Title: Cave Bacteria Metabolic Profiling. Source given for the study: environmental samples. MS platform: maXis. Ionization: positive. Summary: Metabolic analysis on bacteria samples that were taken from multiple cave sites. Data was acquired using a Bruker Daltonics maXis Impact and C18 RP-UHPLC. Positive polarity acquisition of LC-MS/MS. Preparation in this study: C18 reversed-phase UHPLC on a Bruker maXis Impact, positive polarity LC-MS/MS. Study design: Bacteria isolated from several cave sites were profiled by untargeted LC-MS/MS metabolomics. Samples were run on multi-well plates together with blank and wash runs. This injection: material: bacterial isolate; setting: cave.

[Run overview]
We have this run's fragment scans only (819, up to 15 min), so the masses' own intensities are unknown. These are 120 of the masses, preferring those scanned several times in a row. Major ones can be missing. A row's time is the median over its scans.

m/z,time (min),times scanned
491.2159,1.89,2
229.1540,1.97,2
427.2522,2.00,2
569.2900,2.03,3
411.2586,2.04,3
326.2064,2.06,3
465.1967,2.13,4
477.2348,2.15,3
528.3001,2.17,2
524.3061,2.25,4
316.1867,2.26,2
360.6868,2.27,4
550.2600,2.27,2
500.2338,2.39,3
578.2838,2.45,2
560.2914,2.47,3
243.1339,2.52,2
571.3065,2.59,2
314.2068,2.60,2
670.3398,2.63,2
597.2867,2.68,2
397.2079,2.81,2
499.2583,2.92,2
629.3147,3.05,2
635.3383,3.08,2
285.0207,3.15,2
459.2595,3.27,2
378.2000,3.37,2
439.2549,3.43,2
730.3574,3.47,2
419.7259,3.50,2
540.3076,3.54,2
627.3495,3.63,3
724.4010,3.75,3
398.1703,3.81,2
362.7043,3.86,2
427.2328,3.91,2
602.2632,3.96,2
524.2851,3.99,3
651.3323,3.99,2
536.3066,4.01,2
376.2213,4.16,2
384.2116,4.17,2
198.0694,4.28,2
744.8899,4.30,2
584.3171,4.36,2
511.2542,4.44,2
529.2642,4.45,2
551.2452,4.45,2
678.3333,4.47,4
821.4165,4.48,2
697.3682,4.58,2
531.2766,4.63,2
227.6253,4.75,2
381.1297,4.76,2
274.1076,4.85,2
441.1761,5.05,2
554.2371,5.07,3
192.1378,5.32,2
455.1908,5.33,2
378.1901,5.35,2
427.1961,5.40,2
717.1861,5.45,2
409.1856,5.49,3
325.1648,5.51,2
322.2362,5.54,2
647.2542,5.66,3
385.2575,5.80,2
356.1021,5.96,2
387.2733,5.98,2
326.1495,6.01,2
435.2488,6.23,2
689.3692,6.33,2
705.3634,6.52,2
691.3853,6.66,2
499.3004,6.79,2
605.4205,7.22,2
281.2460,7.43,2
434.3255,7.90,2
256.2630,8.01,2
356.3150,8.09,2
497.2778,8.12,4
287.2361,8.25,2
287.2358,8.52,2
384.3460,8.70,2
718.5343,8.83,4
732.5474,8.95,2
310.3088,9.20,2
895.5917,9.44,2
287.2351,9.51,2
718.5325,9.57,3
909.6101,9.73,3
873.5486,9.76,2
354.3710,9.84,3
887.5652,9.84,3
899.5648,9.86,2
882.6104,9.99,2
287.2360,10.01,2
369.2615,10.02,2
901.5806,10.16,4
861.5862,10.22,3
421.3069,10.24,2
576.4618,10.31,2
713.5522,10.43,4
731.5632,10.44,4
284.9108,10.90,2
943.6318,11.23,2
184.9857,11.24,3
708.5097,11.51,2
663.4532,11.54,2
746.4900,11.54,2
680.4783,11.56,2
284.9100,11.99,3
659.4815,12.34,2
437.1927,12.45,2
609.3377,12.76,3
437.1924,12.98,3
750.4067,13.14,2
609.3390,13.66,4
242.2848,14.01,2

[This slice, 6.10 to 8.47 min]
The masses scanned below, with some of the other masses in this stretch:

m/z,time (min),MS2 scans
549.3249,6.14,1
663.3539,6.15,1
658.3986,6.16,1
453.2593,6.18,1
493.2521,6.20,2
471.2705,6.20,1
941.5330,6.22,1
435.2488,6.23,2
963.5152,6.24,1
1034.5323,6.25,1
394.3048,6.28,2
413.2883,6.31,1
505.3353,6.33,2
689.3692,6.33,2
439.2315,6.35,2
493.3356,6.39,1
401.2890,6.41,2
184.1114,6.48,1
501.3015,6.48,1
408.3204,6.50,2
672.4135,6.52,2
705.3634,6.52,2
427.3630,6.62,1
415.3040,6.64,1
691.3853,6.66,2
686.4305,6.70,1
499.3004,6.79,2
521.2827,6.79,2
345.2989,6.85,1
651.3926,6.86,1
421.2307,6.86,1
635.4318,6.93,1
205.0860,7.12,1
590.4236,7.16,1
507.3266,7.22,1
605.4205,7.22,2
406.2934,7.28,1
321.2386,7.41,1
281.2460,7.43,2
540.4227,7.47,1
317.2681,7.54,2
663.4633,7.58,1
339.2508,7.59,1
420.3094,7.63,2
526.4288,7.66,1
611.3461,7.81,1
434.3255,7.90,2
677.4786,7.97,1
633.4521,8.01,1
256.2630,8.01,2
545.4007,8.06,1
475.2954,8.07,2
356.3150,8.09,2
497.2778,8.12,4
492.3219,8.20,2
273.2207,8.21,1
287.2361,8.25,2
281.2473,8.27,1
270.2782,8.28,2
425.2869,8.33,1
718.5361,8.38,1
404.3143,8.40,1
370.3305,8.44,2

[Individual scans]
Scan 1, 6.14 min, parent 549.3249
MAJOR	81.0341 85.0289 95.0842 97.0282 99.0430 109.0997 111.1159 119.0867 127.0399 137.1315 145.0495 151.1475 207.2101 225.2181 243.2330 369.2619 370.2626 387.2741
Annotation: Precursor loses C6H10O5 to 387.2741, C6H12O6 to 369.2619, C12H20O10 to 225.2181. By mass alone: 111.1159 C8H15+, 85.0289 C4H5O2+.

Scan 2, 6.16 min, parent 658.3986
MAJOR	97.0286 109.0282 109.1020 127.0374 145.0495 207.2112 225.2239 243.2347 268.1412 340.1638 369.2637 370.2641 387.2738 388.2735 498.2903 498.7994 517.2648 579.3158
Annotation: The ion is C30H60NO14+.
Fragment ions: 97.0286 C5H5O2+; 109.0282 C6H5O2+; 109.1020 C8H13+; 127.0374 C6H7O3+; 145.0495 C6H9O4+; 207.2112 C15H27+; 225.2239 C15H29O+; 268.1412 C10H22NO7+; 340.1638 C13H26NO9+; 387.2738 C21H39O6+; 388.2735 C20H38NO6+; 498.2903 C22H44NO11+ (loss of C8H16O3)

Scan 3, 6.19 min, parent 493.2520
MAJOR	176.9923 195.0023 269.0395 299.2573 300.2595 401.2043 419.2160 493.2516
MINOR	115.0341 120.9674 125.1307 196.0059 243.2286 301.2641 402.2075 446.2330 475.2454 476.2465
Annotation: Lipid LPG 15:0 (C21H43O9P, [M+Na]+); chains and positions are not fixed.
Fragment ions: 176.9923 C3H7NaO5P+; 195.0023 C3H9NaO6P+; 299.2573 C18H35O3+ (loss of C3H8NaO6P); 475.2454 C21H41NaO8P+ (loss of H2O); 493.2516 C21H43NaO9P+ precursor

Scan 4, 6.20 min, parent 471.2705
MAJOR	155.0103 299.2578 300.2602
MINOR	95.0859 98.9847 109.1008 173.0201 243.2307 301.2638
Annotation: Appears at about the same time as scan 3, and together they fit one molecule, C21H43O9P, as [M+Na]+ there and [M+H]+ here. Lipid LPG 15:0 (C21H43O9P, [M+H]+); chains and positions are not fixed.
Fragment ions: 98.9847 H4O4P+; 155.0103 C3H8O5P+; 173.0201 C3H10O6P+; 299.2578 C18H35O3+ (loss of C3H9O6P)

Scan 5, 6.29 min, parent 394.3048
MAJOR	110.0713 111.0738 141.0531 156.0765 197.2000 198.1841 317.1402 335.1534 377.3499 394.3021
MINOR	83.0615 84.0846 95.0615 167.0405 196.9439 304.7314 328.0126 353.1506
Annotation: [M+H]+ of C22H39N3O3; a weak lead is C16:0 N-Acyl Histidine, CCCCCCCCCCCCCCCC(=O)NC(Cc1cnc[nH]1)C(=O)O or something close to it. Class: Carboxylic acids and derivatives.
Fragment ions: 83.0615 C4H7N2+; 95.0615 C5H7N2+; 110.0713 C5H8N3+; 156.0765 C6H10N3O2+; 197.2000 C12H25N2+ (loss of C10H15NO3); 198.1841 C12H24NO+ (loss of C10H16N2O2); 394.3021 C22H40N3O3+ precursor
Chance of each structure for C22H39N3O3 [M+H]+: 19% C16:0 N-Acyl Histidine, CCCCCCCCCCCCCCCC(=O)NC(Cc1cnc[nH]1)C(=O)O; 4% CCCCCCCCCCCCCC(=O)NC(Cc1cnc[nH]1)C(=O)OCC; 77% none of these

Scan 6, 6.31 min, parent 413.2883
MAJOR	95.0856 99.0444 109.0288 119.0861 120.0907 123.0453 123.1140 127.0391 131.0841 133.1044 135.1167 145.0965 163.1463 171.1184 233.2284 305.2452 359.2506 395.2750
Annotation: Tentative composition C23H41O6+. A better scan would help confirm this.
Fragment ions: 95.0856 C7H11+; 99.0444 C5H7O2+; 109.0288 C6H5O2+; 119.0861 C9H11+; 123.0453 C7H7O2+; 127.0391 C6H7O3+; 131.0841 C10H11+; 135.1167 C10H15+; 163.1463 C12H19+; 171.1184 C13H15+; 233.2284 C17H29+ (loss of C6H12O6); 305.2452 C20H33O2+ (loss of C3H8O4); 395.2750 C23H39O5+ (loss of H2O)

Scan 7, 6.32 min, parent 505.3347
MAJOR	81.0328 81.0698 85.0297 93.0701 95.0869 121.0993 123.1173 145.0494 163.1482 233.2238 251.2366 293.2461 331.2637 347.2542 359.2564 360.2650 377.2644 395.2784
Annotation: By mass alone: 123.1173 C9H15+, 95.0869 C7H11+, 85.0297 C4H5O2+.

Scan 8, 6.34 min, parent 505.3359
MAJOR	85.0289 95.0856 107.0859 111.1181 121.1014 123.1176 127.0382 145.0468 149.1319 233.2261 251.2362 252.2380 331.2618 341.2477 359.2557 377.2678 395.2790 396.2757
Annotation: By mass alone: 123.1176 C9H15+, 111.1181 C8H15+, 85.0289 C4H5O2+.

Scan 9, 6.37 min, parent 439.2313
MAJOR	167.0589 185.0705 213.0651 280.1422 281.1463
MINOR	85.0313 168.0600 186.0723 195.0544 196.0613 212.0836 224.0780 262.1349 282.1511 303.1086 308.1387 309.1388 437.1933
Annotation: C24H31N4O4+; most likely C24H30N4O4 as [M+H]+. No structure assigned. Class: Carboxylic acids and derivatives.
Fragment ions: 167.0589 C11H7N2+; 185.0705 C11H9N2O+; 195.0544 C12H7N2O+; 213.0651 C12H9N2O2+; 262.1349 C17H16N3+ (loss of C7H15NO4); 280.1422 C17H18N3O+ (loss of C7H13NO3); 308.1387 C18H18N3O2+ (loss of C6H13NO2); 309.1388 C22H17N2+

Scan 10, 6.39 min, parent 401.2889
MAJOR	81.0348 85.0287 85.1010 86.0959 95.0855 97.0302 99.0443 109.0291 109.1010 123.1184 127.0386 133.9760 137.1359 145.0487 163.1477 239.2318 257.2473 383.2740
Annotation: By mass alone: 123.1184 C9H15+, 97.0302 C5H5O2+, 86.0959 C5H12N+, 85.1010 C6H13+. Commonly read as 86.0959 (leucine or isoleucine immonium), though other structures fit.

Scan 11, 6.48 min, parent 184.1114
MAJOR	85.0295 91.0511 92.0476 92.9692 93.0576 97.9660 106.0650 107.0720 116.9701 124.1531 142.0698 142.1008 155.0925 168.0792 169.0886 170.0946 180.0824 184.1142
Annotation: C13H14N+; most likely C13H13N as [M+H]+. No structure assigned.
Fragment ions: 92.0476 C6H6N+ (loss of C7H8); 106.0650 C7H8N+ (loss of C6H6); 168.0792 C12H10N+ (loss of CH4)
Chance of each structure for C13H13N [M+H]+: 41% 3-Methyl-N-phenylaniline, Cc1cccc(Nc2ccccc2)c1; 9% 4-methyl-N-phenylaniline, Cc1ccc(Nc2ccccc2)cc1; 4% N-Methyldiphenylamine, CN(c1ccccc1)c1ccccc1; 46% none of these

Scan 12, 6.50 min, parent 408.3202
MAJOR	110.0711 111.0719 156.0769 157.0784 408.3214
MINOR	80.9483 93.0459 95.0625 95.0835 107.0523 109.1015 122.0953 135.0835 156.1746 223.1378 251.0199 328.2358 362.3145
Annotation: C23H42N3O3+; most likely C23H41N3O3 as [M+H]+. No structure assigned. Class: Carboxylic acids and derivatives.
Fragment ions: 93.0459 C5H5N2+; 110.0711 C5H8N3+; 156.0769 C6H10N3O2+; 362.3145 C22H40N3O+ (loss of CH2O2); 408.3214 C23H42N3O3+ precursor
Chance of each structure for C23H41N3O3 [M+H]+: 25% CCCCCCCCCCCCCCCCC(=O)NC(Cc1ncc[nH]1)C(=O)O; 13% 2-(heptadecanoylamino)-3-(1H-imidazol-5-yl)propanoic acid, CCCCCCCCCCCCCCCCC(=O)NC(Cc1cnc[nH]1)C(=O)O (in silico); 62% none of these

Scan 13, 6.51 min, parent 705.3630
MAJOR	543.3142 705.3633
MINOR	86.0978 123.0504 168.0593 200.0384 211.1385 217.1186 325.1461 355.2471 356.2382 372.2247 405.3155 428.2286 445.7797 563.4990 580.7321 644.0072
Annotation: Precursor loses C6H10O5 to 543.3142. By mass alone: 86.0978 C5H12N+. Commonly read as 86.0978 (leucine or isoleucine immonium), though other structures fit.

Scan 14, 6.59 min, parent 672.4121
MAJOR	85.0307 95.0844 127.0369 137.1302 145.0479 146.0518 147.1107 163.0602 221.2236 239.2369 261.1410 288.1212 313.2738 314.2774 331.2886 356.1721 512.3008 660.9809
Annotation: Unknown.

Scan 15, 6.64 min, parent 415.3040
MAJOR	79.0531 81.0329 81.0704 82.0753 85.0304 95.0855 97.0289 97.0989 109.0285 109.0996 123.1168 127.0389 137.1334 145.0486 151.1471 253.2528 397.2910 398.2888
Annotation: The ion is C23H43O6+.
Fragment ions: 79.0531 C6H7+; 81.0329 C5H5O+; 81.0704 C6H9+; 95.0855 C7H11+; 97.0289 C5H5O2+; 109.0285 C6H5O2+; 109.0996 C8H13+; 123.1168 C9H15+; 127.0389 C6H7O3+; 137.1334 C10H17+; 145.0486 C6H9O4+; 151.1471 C11H19+; 253.2528 C17H33O+ (loss of C6H10O5); 397.2910 C23H41O5+ (loss of H2O)

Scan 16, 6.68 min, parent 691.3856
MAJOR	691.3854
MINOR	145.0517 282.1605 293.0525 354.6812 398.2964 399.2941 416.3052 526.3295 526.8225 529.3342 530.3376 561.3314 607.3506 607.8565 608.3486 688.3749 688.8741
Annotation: Tentative composition C32H60NaO14+.
Fragment ions: 293.0525 C10H13O10+; 529.3342 C26H50NaO9+ (loss of C6H10O5); 561.3314 C28H49O11+; 691.3854 C32H60NaO14+ precursor

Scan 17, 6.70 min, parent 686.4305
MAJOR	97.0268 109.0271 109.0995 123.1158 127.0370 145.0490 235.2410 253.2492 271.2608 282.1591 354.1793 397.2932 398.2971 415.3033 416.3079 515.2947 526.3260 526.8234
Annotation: The ion is C32H64NO14+. Class: Glycerolipids.
Fragment ions: 97.0268 C5H5O2+; 109.0271 C6H5O2+; 109.0995 C8H13+; 123.1158 C9H15+; 145.0490 C6H9O4+; 235.2410 C17H31+; 271.2608 C17H35O2+; 354.1793 C14H28NO9+; 415.3033 C23H43O6+; 526.3260 C24H48NO11+ (loss of C8H16O3)

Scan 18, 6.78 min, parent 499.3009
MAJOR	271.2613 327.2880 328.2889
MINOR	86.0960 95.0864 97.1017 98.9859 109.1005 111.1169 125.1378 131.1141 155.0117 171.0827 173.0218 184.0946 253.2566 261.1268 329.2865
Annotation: A weak lead: LPG 17:0, C23H47O9P, [M+H]+.
Fragment ions: 95.0864 C7H11+; 97.1017 C7H13+; 98.9859 H4O4P+; 109.1005 C8H13+; 111.1169 C8H15+; 271.2613 C17H35O2+; 327.2880 C20H39O3+ (loss of C3H9O6P)

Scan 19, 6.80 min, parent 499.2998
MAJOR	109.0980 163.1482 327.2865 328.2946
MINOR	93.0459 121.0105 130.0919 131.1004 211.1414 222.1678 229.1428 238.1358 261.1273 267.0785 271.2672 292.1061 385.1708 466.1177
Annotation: A weak lead: LPG 17:0, C23H47O9P, [M+H]+.
Fragment ions: 163.1482 C12H19+; 229.1428 C12H21O4+; 327.2865 C20H39O3+ (loss of C3H9O6P)

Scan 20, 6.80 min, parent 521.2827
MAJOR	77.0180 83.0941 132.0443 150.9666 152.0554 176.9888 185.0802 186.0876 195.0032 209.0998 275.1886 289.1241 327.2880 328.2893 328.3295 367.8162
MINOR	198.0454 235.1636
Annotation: Comes out with scan 18, and together they fit one molecule, C23H47O9P, as [M+H]+ there and [M+Na]+ here. Without that clue: Unassigned.

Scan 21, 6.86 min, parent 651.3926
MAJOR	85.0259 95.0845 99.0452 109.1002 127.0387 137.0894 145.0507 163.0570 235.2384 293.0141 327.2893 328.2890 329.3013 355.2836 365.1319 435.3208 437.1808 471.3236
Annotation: Tentative composition C32H59O13+. A better scan would help confirm this.
Fragment ions: 95.0845 C7H11+; 99.0452 C5H7O2+; 109.1002 C8H13+; 127.0387 C6H7O3+; 145.0507 C6H9O4+; 293.0141 C9H9O11+; 327.2893 C20H39O3+; 329.3013 C20H41O3+; 355.2836 C21H39O4+; 365.1319 C11H25O13+
Chance of each structure for C32H58O13 [M+H]+: 22% CCOC(=O)CCCCCCCC=CCCCCCCC(C)OC1OC(CO)C(O)C(O)C1OC1OC(CO)C(O)C(O)C1O; 6% CCCCCCCCCC(=O)OCC1OC(OC2OC(COC(=O)CCCCCCCCC)C(O)C(O)C2O)C(O)C(O)C1O; 4% 6-0-acetyl2-0-octadecanoy 1-alpha ,alpha-trehalose, CCCCCCCCCCCCCCCCCC(=O)OC1C(OC2OC(CO)C(O)C(O)C2O)OC(COC(C)=O)C(O)C1O; 4% CC(CCCCCCC=CCCCCCCCCCC(=O)O)OC1OC(CO)C(O)C(O)C1OC1OC(CO)C(O)C(O)C1O; 64% none of these

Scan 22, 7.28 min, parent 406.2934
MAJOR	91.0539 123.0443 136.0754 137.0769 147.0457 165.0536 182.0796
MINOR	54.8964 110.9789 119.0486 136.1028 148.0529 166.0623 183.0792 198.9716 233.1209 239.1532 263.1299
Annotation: Formula C24H39NO4, ion [M+H]+. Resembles Tyr-C15:0 (C(CCCCCCCCCC)CCCC(=O)NC(Cc1ccc(O)cc1)C(=O)O) but not peak for peak; possibly an isomer. Chain isomers are possible. Belongs to Carboxylic acids and derivatives.
Fragment ions: 91.0539 C7H7+; 119.0486 C8H7O+; 123.0443 C7H7O2+; 136.0754 C8H10NO+; 147.0457 C9H7O2+; 165.0536 C9H9O3+; 182.0796 C9H12NO3+; 183.0792 C13H11O+

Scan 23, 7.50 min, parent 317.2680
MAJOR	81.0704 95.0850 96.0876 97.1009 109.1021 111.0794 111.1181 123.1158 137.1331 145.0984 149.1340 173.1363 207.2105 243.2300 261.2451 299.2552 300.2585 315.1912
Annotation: C18H37O4+; most likely C18H36O4 as [M+H]+. No structure assigned. Class: Glycerolipids.
Fragment ions: 81.0704 C6H9+; 95.0850 C7H11+; 97.1009 C7H13+; 109.1021 C8H13+; 111.0794 C7H11O+; 111.1181 C8H15+; 123.1158 C9H15+; 137.1331 C10H17+; 149.1340 C11H17+; 207.2105 C15H27+; 243.2300 C15H31O2+ (loss of C3H6O2); 261.2451 C15H33O3+ (loss of C3H4O); 299.2552 C18H35O3+ (loss of H2O)

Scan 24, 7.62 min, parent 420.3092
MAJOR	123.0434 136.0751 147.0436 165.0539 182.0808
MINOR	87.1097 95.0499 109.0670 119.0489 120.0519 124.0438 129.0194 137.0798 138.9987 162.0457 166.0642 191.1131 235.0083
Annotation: Putatively Tyr-C16:0 (C25H41NO4, [M+H]+): CCCCCCCCCCCCCCCC(=O)NC(Cc1ccc(O)cc1)C(=O)O Branching and double-bond position are not determined by this spectrum. Belongs to Carboxylic acids and derivatives.
Fragment ions: 95.0499 C6H7O+; 119.0489 C8H7O+; 123.0434 C7H7O2+; 136.0751 C8H10NO+; 147.0436 C9H7O2+; 165.0539 C9H9O3+; 182.0808 C9H12NO3+

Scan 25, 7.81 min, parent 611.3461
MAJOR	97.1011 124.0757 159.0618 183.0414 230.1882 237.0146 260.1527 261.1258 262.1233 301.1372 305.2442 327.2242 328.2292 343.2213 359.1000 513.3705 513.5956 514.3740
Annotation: Precursor loses H3PO4 to 513.3705. By mass alone: 97.1011 C7H13+.

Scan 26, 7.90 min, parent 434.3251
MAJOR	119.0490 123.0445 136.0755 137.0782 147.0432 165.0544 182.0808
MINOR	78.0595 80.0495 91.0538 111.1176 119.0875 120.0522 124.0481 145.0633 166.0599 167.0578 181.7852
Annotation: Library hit: CCCCCCCCCCCCCCCCC(=O)NC(Cc1ccc(O)cc1)C(=O)O; C26H43NO4; [M+H]+. Chain isomers are possible.
Fragment ions: 91.0538 C7H7+; 119.0490 C8H7O+; 123.0445 C7H7O2+; 136.0755 C8H10NO+; 147.0432 C9H7O2+; 165.0544 C9H9O3+; 182.0808 C9H12NO3+

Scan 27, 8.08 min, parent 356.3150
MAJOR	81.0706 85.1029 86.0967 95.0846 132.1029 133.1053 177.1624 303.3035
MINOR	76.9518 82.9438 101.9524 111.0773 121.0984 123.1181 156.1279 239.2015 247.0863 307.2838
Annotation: C21H42NO3+; most likely C21H41NO3 as [M+H]+. No structure assigned. Class: Carboxylic acids and derivatives.
Fragment ions: 81.0706 C6H9+; 85.1029 C6H13+; 86.0967 C5H12N+; 95.0846 C7H11+; 123.1181 C9H15+; 132.1029 C6H14NO2+; 177.1624 C13H21+; 239.2015 C15H27O2+ (loss of C6H15NO)
Chance of each structure for C21H41NO3 [M+H]+: 13% 3-methyl-2-(pentadecanoylamino)pentanoic acid, CCCCCCCCCCCCCCC(=O)NC(C(=O)O)C(C)CC; 87% none of these

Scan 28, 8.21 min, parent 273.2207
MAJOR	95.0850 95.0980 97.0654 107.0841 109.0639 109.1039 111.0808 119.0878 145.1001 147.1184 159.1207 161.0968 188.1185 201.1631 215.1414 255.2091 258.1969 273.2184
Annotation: The ion is C19H29O+.
Fragment ions: 95.0850 C7H11+ (loss of C12H18O); 97.0654 C6H9O+ (loss of C13H20); 107.0841 C8H11+ (loss of C11H18O); 109.0639 C7H9O+ (loss of C12H20); 111.0808 C7H11O+ (loss of C12H18); 145.1001 C11H13+ (loss of C8H16O); 147.1184 C11H15+ (loss of C8H14O); 161.0968 C11H13O+ (loss of C8H16); 201.1631 C15H21+ (loss of C4H8O); 215.1414 C15H19O+ (loss of C4H10); 255.2091 C19H27+ (loss of H2O); 273.2184 C19H29O+ precursor

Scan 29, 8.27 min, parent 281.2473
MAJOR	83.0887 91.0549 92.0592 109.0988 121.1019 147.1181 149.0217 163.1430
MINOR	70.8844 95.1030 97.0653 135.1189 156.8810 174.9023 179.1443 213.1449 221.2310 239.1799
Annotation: Tentative composition C18H33O2+. Some main peaks are unassigned, so the spectrum may be mixed.

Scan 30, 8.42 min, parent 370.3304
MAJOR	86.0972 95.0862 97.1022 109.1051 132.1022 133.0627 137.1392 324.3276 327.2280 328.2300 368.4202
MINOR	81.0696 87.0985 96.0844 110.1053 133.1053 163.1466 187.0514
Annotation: The ion is C22H44NO3+.
Fragment ions: 81.0696 C6H9+; 86.0972 C5H12N+; 95.0862 C7H11+; 97.1022 C7H13+; 132.1022 C6H14NO2+; 163.1466 C12H19+; 324.3276 C21H42NO+ (loss of CH2O2)

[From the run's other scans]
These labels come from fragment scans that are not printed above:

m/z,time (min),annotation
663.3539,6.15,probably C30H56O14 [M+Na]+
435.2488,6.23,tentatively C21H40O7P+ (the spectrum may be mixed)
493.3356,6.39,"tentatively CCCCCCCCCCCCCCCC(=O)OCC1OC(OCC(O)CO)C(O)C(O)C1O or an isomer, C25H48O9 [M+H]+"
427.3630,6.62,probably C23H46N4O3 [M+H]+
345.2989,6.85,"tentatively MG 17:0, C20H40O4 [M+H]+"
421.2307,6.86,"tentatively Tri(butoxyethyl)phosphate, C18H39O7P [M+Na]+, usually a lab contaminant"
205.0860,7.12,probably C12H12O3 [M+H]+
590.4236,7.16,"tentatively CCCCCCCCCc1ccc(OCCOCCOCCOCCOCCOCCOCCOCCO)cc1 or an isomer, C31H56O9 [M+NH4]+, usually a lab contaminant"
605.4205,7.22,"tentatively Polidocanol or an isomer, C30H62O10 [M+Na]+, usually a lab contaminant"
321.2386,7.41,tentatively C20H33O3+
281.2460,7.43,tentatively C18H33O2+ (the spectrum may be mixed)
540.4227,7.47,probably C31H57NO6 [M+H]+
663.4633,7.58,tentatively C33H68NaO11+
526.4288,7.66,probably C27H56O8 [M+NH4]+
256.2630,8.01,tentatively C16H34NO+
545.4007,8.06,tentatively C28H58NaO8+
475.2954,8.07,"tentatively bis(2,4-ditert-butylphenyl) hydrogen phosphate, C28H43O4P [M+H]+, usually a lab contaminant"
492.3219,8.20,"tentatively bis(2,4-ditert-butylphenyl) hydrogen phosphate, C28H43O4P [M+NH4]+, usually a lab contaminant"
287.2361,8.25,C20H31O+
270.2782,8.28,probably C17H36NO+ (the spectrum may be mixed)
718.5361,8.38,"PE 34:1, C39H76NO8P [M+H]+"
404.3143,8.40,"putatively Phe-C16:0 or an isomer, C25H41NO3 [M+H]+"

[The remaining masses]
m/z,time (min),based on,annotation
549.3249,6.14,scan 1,no label
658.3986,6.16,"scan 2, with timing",probably [M+NH4]+ of the molecule that gives 663.3539 (C30H56O14)
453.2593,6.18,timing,probably [M+H-H2O]+ of the molecule that gives 471.2705 (LPG 15:0)
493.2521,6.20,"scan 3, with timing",probably [M+Na]+ of the molecule that gives 471.2705 (LPG 15:0)
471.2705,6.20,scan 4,"LPG 15:0, C21H43O9P [M+H]+"
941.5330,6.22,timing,probably [2M+H]+ of the molecule that gives 471.2705 (LPG 15:0)
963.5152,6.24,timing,probably [2M+Na]+ of the molecule that gives 471.2705 (LPG 15:0)
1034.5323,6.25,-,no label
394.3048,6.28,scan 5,"tentatively C16:0 N-Acyl Histidine or an isomer, C22H39N3O3 [M+H]+"
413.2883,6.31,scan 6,tentatively C23H41O6+
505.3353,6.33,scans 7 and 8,no label
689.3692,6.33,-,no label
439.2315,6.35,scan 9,probably C24H30N4O4 [M+H]+
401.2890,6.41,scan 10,no label
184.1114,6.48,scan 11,probably C13H13N [M+H]+
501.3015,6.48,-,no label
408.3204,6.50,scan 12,probably C23H41N3O3 [M+H]+
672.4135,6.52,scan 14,no label
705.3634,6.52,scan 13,no label
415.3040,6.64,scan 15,C23H43O6+
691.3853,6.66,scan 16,tentatively C32H60NaO14+
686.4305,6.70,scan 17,C32H64NO14+
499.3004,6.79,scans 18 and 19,"tentatively LPG 17:0, C23H47O9P [M+H]+"
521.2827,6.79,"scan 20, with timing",probably [M+Na]+ of the molecule that gives 499.3004 (tentatively LPG 17:0)
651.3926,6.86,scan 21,tentatively C32H59O13+
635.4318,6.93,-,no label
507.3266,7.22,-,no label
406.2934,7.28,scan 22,"tentatively Tyr-C15:0 or an isomer, C24H39NO4 [M+H]+"
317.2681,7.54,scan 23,probably C18H36O4 [M+H]+
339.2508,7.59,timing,probably [M+Na]+ of the molecule that gives 317.2681 (C18H36O4)
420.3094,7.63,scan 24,"putatively Tyr-C16:0 or an isomer, C25H41NO4 [M+H]+"
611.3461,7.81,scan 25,no label
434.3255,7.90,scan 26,"putatively CCCCCCCCCCCCCCCCC(=O)NC(Cc1ccc(O)cc1)C(=O)O or an isomer, C26H43NO4 [M+H]+"
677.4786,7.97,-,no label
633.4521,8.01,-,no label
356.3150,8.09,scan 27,probably C21H41NO3 [M+H]+
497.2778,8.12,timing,"probably [M+Na]+ of the molecule that gives 475.2954 (C28H43O4P), usually a lab contaminant"
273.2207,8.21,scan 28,C19H29O+
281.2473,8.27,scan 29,tentatively C18H33O2+ (the spectrum may be mixed)
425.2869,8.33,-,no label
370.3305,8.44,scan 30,C22H44NO3+

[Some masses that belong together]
- At 6.15 min, 2 masses probably come from one molecule, C30H56O14: 663.3539 [M+Na]+ and 658.3986 [M+NH4]+.
- At 6.20 min, 5 masses probably come from one molecule, LPG 15:0 (C21H43O9P): 471.2705 [M+H]+, 493.2521 [M+Na]+, 453.2593 [M+H-H2O]+, 941.5330 [2M+H]+ and 963.5152 [2M+Na]+.
- At 6.79 min, 2 masses probably come from one molecule, tentatively LPG 17:0 (C23H47O9P): 499.3004 [M+H]+ and 521.2827 [M+Na]+.
- At 7.54 min, 2 masses probably come from one molecule, C18H36O4: 317.2681 [M+H]+ and 339.2508 [M+Na]+.
- At 8.07 min, 2 masses probably come from one molecule, tentatively bis(2,4-ditert-butylphenyl) hydrogen phosphate (C28H43O4P), usually a lab contaminant: 475.2954 [M+H]+ and 497.2778 [M+Na]+.